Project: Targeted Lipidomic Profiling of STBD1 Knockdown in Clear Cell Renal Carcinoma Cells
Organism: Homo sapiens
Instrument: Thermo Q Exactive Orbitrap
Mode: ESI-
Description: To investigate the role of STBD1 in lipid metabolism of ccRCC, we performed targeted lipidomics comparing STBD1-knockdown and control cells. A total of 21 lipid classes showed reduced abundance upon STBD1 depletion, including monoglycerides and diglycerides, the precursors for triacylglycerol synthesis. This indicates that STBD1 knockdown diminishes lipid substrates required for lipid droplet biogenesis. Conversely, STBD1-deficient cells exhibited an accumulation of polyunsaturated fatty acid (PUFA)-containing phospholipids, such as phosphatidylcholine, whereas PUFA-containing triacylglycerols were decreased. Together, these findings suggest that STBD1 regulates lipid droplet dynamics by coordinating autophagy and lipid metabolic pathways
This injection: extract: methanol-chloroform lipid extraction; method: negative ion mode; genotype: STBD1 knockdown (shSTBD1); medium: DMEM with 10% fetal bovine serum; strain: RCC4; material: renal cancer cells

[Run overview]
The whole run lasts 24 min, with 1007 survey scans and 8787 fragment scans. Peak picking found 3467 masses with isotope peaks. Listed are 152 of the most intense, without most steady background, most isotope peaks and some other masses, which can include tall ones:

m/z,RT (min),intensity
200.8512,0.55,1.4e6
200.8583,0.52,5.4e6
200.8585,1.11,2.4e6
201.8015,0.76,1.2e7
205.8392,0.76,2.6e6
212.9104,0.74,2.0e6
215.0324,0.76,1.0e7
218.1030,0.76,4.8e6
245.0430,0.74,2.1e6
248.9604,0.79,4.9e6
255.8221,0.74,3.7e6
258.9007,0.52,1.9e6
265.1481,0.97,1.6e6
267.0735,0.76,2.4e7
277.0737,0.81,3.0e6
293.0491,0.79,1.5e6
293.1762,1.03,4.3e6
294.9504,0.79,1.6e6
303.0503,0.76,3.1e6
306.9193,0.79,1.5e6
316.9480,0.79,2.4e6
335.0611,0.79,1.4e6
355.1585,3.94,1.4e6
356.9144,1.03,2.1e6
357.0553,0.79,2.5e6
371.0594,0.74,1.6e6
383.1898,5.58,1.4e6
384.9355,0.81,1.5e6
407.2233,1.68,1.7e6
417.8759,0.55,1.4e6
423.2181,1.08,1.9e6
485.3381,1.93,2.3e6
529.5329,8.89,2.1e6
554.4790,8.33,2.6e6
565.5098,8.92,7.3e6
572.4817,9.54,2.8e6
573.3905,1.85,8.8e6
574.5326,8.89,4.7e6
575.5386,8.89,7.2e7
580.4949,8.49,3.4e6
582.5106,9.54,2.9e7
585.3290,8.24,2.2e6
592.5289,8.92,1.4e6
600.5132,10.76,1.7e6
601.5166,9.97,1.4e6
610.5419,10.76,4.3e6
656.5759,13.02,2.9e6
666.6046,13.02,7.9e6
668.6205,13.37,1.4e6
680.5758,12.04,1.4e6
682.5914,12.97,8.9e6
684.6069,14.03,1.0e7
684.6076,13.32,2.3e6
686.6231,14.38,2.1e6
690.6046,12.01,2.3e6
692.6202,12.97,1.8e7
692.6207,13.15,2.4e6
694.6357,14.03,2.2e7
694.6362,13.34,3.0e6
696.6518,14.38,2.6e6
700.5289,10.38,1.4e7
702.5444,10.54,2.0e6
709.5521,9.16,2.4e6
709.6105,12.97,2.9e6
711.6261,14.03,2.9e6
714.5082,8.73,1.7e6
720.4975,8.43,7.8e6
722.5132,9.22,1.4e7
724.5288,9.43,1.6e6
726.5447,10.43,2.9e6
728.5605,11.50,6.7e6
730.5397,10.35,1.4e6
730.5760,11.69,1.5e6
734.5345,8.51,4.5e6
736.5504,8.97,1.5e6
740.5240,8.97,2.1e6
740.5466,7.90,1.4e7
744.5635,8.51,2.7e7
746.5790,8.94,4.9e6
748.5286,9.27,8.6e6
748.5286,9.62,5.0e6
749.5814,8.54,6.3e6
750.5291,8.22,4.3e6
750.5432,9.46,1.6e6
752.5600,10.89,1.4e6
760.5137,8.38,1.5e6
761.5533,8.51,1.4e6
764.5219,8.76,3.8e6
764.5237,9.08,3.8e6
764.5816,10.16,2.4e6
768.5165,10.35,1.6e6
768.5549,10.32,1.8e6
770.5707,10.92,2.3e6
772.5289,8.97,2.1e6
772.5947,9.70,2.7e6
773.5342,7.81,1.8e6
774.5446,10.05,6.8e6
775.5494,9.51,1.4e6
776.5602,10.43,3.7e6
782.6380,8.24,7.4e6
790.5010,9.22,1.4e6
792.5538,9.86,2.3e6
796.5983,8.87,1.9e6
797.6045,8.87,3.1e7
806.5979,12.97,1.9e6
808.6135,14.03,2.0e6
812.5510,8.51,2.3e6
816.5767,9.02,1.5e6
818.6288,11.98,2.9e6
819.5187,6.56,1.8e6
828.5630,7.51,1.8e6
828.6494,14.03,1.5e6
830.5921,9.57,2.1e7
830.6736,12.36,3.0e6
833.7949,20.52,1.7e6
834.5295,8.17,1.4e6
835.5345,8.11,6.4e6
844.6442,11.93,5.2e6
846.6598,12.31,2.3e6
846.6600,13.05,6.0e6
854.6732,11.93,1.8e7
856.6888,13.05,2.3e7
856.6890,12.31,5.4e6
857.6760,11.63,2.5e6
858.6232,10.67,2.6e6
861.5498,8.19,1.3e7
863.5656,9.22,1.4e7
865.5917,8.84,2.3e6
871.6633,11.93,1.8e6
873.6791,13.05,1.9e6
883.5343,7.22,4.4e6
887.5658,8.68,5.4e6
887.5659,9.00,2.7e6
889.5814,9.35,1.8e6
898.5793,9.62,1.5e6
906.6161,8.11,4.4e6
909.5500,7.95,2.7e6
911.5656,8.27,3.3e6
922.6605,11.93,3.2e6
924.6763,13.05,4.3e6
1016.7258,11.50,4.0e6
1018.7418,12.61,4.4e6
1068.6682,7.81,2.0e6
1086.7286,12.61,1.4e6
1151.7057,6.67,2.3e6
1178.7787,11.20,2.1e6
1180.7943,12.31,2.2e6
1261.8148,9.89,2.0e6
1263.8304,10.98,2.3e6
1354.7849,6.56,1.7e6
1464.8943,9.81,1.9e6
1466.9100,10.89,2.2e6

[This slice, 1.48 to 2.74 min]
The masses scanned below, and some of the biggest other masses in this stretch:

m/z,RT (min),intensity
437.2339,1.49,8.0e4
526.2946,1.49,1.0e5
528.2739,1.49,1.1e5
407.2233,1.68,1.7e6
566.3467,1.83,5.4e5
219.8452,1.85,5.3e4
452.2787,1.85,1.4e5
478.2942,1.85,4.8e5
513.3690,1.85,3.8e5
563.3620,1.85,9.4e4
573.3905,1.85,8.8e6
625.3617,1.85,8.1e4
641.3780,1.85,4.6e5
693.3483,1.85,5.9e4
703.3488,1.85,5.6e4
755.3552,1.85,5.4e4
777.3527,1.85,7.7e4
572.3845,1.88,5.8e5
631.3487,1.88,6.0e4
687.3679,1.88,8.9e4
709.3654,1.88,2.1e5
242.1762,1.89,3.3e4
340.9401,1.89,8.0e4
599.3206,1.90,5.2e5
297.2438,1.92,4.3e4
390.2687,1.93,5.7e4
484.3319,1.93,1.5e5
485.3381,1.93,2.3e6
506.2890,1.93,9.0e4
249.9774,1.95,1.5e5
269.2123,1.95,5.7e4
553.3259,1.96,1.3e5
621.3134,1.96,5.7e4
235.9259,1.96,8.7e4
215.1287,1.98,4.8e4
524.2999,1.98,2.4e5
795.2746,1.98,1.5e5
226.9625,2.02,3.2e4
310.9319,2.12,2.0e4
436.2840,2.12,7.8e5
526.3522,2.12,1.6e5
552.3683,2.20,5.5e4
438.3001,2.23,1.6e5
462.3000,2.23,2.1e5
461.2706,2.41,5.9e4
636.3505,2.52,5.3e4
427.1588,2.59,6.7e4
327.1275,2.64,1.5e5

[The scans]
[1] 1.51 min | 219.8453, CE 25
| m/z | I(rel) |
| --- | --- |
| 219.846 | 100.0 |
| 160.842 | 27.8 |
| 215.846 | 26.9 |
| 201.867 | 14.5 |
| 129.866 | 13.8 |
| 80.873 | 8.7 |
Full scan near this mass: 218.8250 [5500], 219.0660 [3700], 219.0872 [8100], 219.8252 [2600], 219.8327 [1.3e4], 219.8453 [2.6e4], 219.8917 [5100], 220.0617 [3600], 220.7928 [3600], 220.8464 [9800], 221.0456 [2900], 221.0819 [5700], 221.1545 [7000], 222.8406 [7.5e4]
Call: Likely inorganic or metal-containing ion. (p = 0.65)

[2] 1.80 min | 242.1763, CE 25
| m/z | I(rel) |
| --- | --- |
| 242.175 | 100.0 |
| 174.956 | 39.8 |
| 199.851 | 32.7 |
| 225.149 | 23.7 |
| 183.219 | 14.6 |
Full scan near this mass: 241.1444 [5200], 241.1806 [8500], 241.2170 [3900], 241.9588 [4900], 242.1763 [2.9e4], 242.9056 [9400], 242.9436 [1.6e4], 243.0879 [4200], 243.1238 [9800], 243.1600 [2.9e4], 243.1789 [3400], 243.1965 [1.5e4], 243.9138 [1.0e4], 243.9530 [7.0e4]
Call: Tentative composition C13H24NO3-.

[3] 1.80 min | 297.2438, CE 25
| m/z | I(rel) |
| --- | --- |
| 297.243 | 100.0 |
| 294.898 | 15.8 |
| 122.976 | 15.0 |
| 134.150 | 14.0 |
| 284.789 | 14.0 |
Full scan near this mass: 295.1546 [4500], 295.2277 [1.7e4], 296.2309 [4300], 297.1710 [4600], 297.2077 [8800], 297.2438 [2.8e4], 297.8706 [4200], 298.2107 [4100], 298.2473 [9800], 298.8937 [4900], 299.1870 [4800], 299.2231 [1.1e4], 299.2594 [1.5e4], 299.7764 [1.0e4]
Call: Tentative composition C18H33O3-.

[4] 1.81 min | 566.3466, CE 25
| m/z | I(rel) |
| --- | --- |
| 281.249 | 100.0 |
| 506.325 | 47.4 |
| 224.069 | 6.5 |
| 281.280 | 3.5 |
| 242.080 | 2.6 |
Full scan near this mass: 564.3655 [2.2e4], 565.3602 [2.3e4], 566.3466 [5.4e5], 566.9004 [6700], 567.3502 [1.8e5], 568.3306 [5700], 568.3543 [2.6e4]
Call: [M+HCOO]- of LPC 18:1, C26H52NO7P (rule-based lipid annotation).
Annotated peaks: 224.069 C7H15NO5P- | 281.249 C18H33O2- | 506.325 C25H49NO7P- loss of C2H4O2

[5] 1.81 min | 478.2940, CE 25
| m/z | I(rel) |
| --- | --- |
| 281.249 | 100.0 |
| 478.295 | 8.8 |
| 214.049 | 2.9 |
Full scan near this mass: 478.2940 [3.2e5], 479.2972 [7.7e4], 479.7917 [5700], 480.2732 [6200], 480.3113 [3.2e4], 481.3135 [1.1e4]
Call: Likely the lipid LPE 18:1 (C23H46NO7P, [M-H]-). (p = 0.82).
Annotated peaks: 281.249 C18H33O2- | 478.295 C23H45NO7P- precursor

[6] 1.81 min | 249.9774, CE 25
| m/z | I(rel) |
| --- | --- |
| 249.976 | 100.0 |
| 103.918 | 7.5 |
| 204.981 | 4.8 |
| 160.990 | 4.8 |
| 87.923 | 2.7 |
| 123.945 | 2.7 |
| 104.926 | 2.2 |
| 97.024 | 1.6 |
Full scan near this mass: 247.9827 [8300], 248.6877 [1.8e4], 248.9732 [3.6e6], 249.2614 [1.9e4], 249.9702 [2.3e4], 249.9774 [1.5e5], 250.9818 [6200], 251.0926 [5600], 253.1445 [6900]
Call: Likely inorganic or metal-containing ion. (p = 0.80)

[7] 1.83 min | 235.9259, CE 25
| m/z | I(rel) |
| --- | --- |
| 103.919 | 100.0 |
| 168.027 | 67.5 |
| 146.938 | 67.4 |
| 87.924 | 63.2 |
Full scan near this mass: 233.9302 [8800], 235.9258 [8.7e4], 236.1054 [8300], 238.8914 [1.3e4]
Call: Likely inorganic or metal-containing ion. (p = 0.80)

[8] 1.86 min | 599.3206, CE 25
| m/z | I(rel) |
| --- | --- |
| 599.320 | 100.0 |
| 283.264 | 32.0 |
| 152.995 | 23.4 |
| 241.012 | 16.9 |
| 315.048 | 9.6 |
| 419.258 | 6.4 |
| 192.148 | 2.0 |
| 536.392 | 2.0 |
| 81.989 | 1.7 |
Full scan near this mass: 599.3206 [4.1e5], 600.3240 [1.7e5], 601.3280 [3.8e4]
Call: lysophosphatidylinositol; LPI 18:0; C27H53O12P; [M-H]-. Branching and the place of the chain on the backbone are not determined.
Annotated peaks: 241.012 C6H10O8P- | 283.264 C18H35O2- | 315.048 C9H16O10P- | 419.258 C21H40O6P- | 599.320 C27H52O12P- precursor

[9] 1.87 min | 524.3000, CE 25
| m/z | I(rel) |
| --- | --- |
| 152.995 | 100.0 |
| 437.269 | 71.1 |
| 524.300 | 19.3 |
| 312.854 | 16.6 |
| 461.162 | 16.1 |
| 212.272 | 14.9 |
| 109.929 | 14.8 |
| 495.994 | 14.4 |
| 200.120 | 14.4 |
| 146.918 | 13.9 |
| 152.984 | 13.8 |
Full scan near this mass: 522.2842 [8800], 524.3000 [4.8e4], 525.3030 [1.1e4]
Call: Ion formula C24H47NO9P-; adduct and structure open.

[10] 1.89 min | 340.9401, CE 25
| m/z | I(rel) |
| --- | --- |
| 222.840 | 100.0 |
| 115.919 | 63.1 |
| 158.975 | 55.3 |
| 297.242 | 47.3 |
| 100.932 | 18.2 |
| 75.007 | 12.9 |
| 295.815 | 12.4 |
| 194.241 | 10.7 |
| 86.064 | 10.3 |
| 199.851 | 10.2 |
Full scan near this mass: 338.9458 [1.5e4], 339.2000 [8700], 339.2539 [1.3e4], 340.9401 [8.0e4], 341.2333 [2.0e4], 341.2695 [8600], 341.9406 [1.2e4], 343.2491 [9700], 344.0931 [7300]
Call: Likely inorganic or metal-containing ion. (p = 0.80)

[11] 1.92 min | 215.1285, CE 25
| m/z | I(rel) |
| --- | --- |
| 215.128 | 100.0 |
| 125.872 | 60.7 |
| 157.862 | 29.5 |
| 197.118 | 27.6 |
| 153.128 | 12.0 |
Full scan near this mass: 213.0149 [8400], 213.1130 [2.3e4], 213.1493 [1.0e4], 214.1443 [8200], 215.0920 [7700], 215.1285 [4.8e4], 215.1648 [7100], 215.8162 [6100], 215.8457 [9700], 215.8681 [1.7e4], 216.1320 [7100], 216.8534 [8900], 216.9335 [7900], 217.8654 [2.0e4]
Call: C11H19O4-; most likely C11H20O4 as [M-H]-. No structure assigned.

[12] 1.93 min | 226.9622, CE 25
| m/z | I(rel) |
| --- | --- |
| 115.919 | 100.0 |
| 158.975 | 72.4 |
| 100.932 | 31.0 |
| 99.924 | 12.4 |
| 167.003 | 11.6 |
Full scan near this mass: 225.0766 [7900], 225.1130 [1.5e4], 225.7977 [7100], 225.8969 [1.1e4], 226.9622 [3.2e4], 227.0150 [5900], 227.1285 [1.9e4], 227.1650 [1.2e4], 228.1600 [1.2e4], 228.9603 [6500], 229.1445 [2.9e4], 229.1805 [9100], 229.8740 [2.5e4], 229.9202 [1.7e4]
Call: Likely inorganic or metal-containing ion. (p = 0.80) The spectrum may be mixed.

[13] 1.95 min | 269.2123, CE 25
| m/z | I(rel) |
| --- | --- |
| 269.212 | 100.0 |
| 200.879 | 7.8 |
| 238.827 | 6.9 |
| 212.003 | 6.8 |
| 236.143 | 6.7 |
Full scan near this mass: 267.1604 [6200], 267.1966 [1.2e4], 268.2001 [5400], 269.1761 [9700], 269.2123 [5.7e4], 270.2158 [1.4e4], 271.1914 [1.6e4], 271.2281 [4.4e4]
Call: Ion formula C16H29O3-; adduct and structure open. A better scan would help confirm this.

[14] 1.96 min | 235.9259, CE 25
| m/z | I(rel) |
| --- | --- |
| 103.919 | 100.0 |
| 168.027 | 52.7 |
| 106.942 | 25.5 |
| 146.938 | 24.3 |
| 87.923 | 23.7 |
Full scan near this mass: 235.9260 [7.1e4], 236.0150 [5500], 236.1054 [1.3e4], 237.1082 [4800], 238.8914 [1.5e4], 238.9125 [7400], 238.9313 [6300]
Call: Likely inorganic or metal-containing ion. (p = 0.65)

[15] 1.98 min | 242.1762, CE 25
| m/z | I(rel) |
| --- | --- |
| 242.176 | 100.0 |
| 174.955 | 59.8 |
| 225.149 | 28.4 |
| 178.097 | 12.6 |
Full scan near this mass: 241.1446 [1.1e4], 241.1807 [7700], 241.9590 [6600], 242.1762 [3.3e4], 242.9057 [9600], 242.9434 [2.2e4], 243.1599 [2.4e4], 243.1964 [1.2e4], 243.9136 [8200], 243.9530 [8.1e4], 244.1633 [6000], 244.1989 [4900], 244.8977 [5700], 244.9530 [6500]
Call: Tentative composition C13H24NO3-.

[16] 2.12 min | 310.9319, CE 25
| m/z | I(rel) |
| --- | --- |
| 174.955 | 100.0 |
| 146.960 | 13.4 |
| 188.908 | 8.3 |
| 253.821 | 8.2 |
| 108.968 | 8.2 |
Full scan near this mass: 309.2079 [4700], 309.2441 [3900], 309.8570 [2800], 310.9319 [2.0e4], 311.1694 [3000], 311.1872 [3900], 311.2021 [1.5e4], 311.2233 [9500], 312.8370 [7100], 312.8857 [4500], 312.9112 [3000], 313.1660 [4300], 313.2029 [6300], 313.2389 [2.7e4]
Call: Likely inorganic or metal-containing ion. (p = 0.65) The spectrum may be mixed.

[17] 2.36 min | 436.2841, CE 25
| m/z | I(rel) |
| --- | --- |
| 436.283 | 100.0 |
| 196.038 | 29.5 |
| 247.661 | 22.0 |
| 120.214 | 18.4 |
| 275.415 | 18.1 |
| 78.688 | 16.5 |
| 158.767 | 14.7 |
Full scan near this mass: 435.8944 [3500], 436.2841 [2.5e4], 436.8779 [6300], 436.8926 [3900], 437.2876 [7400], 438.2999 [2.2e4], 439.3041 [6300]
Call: Ion formula C21H43NO6P-; adduct and structure open. A better scan would help confirm this.

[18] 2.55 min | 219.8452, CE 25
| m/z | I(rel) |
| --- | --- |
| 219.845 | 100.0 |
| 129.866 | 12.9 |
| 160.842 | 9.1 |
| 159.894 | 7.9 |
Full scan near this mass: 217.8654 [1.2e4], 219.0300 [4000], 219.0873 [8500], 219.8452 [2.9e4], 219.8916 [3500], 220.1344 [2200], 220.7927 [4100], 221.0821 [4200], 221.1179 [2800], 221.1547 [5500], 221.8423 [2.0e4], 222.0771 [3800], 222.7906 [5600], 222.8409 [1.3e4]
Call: Likely inorganic or metal-containing ion. A better scan would help confirm this. (p = 0.78)

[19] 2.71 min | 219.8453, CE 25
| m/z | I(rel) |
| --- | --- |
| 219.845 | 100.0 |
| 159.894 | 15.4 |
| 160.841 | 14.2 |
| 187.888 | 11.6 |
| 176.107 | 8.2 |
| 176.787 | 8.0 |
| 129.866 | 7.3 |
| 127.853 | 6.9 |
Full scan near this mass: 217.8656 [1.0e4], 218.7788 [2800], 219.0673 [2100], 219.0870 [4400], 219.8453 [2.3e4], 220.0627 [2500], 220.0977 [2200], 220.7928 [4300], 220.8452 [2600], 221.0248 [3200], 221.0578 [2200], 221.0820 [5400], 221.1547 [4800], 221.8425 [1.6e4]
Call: Likely inorganic or metal-containing ion. (p = 0.80)

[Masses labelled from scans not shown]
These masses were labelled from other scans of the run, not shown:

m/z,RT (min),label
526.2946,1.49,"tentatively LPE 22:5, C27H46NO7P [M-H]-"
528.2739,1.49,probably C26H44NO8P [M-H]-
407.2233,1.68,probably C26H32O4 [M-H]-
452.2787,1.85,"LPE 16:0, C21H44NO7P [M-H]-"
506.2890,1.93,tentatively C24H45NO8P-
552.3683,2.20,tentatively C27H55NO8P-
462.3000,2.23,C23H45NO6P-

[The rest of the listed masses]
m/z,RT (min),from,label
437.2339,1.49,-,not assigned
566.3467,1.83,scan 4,"LPC 18:1, C26H52NO7P [M+HCOO]-"
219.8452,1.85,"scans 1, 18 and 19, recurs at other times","probably an inorganic or metal-containing ion (perhaps background, or a peak's tail)"
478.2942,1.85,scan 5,"likely LPE 18:1, C23H46NO7P [M-H]-"
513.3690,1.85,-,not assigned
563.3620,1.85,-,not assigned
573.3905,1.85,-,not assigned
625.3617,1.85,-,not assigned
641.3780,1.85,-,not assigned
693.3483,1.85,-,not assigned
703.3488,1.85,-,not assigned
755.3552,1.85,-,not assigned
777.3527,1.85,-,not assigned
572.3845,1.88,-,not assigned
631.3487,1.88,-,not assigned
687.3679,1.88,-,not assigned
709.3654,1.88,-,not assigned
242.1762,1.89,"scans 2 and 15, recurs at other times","tentatively C13H24NO3- (perhaps background, or a peak's tail)"
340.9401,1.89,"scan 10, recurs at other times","probably an inorganic or metal-containing ion (perhaps background, or a peak's tail)"
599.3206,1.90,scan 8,"LPI 18:0, C27H53O12P [M-H]-"
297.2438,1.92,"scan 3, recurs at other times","tentatively C18H33O3- (perhaps background, or a peak's tail)"
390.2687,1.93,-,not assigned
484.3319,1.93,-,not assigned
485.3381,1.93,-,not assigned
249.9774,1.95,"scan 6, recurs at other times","probably an inorganic or metal-containing ion (perhaps background, or a peak's tail)"
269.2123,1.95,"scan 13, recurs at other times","probably C16H29O3- (perhaps background, or a peak's tail)"
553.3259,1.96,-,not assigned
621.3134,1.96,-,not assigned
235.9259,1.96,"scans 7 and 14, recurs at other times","probably an inorganic or metal-containing ion (perhaps background, or a peak's tail)"
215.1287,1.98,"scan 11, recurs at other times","probably C11H20O4 [M-H]- (perhaps background, or a peak's tail)"
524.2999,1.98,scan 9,probably C24H47NO9P-
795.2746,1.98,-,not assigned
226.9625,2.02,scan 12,probably an inorganic or metal-containing ion
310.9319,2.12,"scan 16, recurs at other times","probably an inorganic or metal-containing ion (perhaps background, or a peak's tail)"
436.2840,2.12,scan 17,probably C21H43NO6P-
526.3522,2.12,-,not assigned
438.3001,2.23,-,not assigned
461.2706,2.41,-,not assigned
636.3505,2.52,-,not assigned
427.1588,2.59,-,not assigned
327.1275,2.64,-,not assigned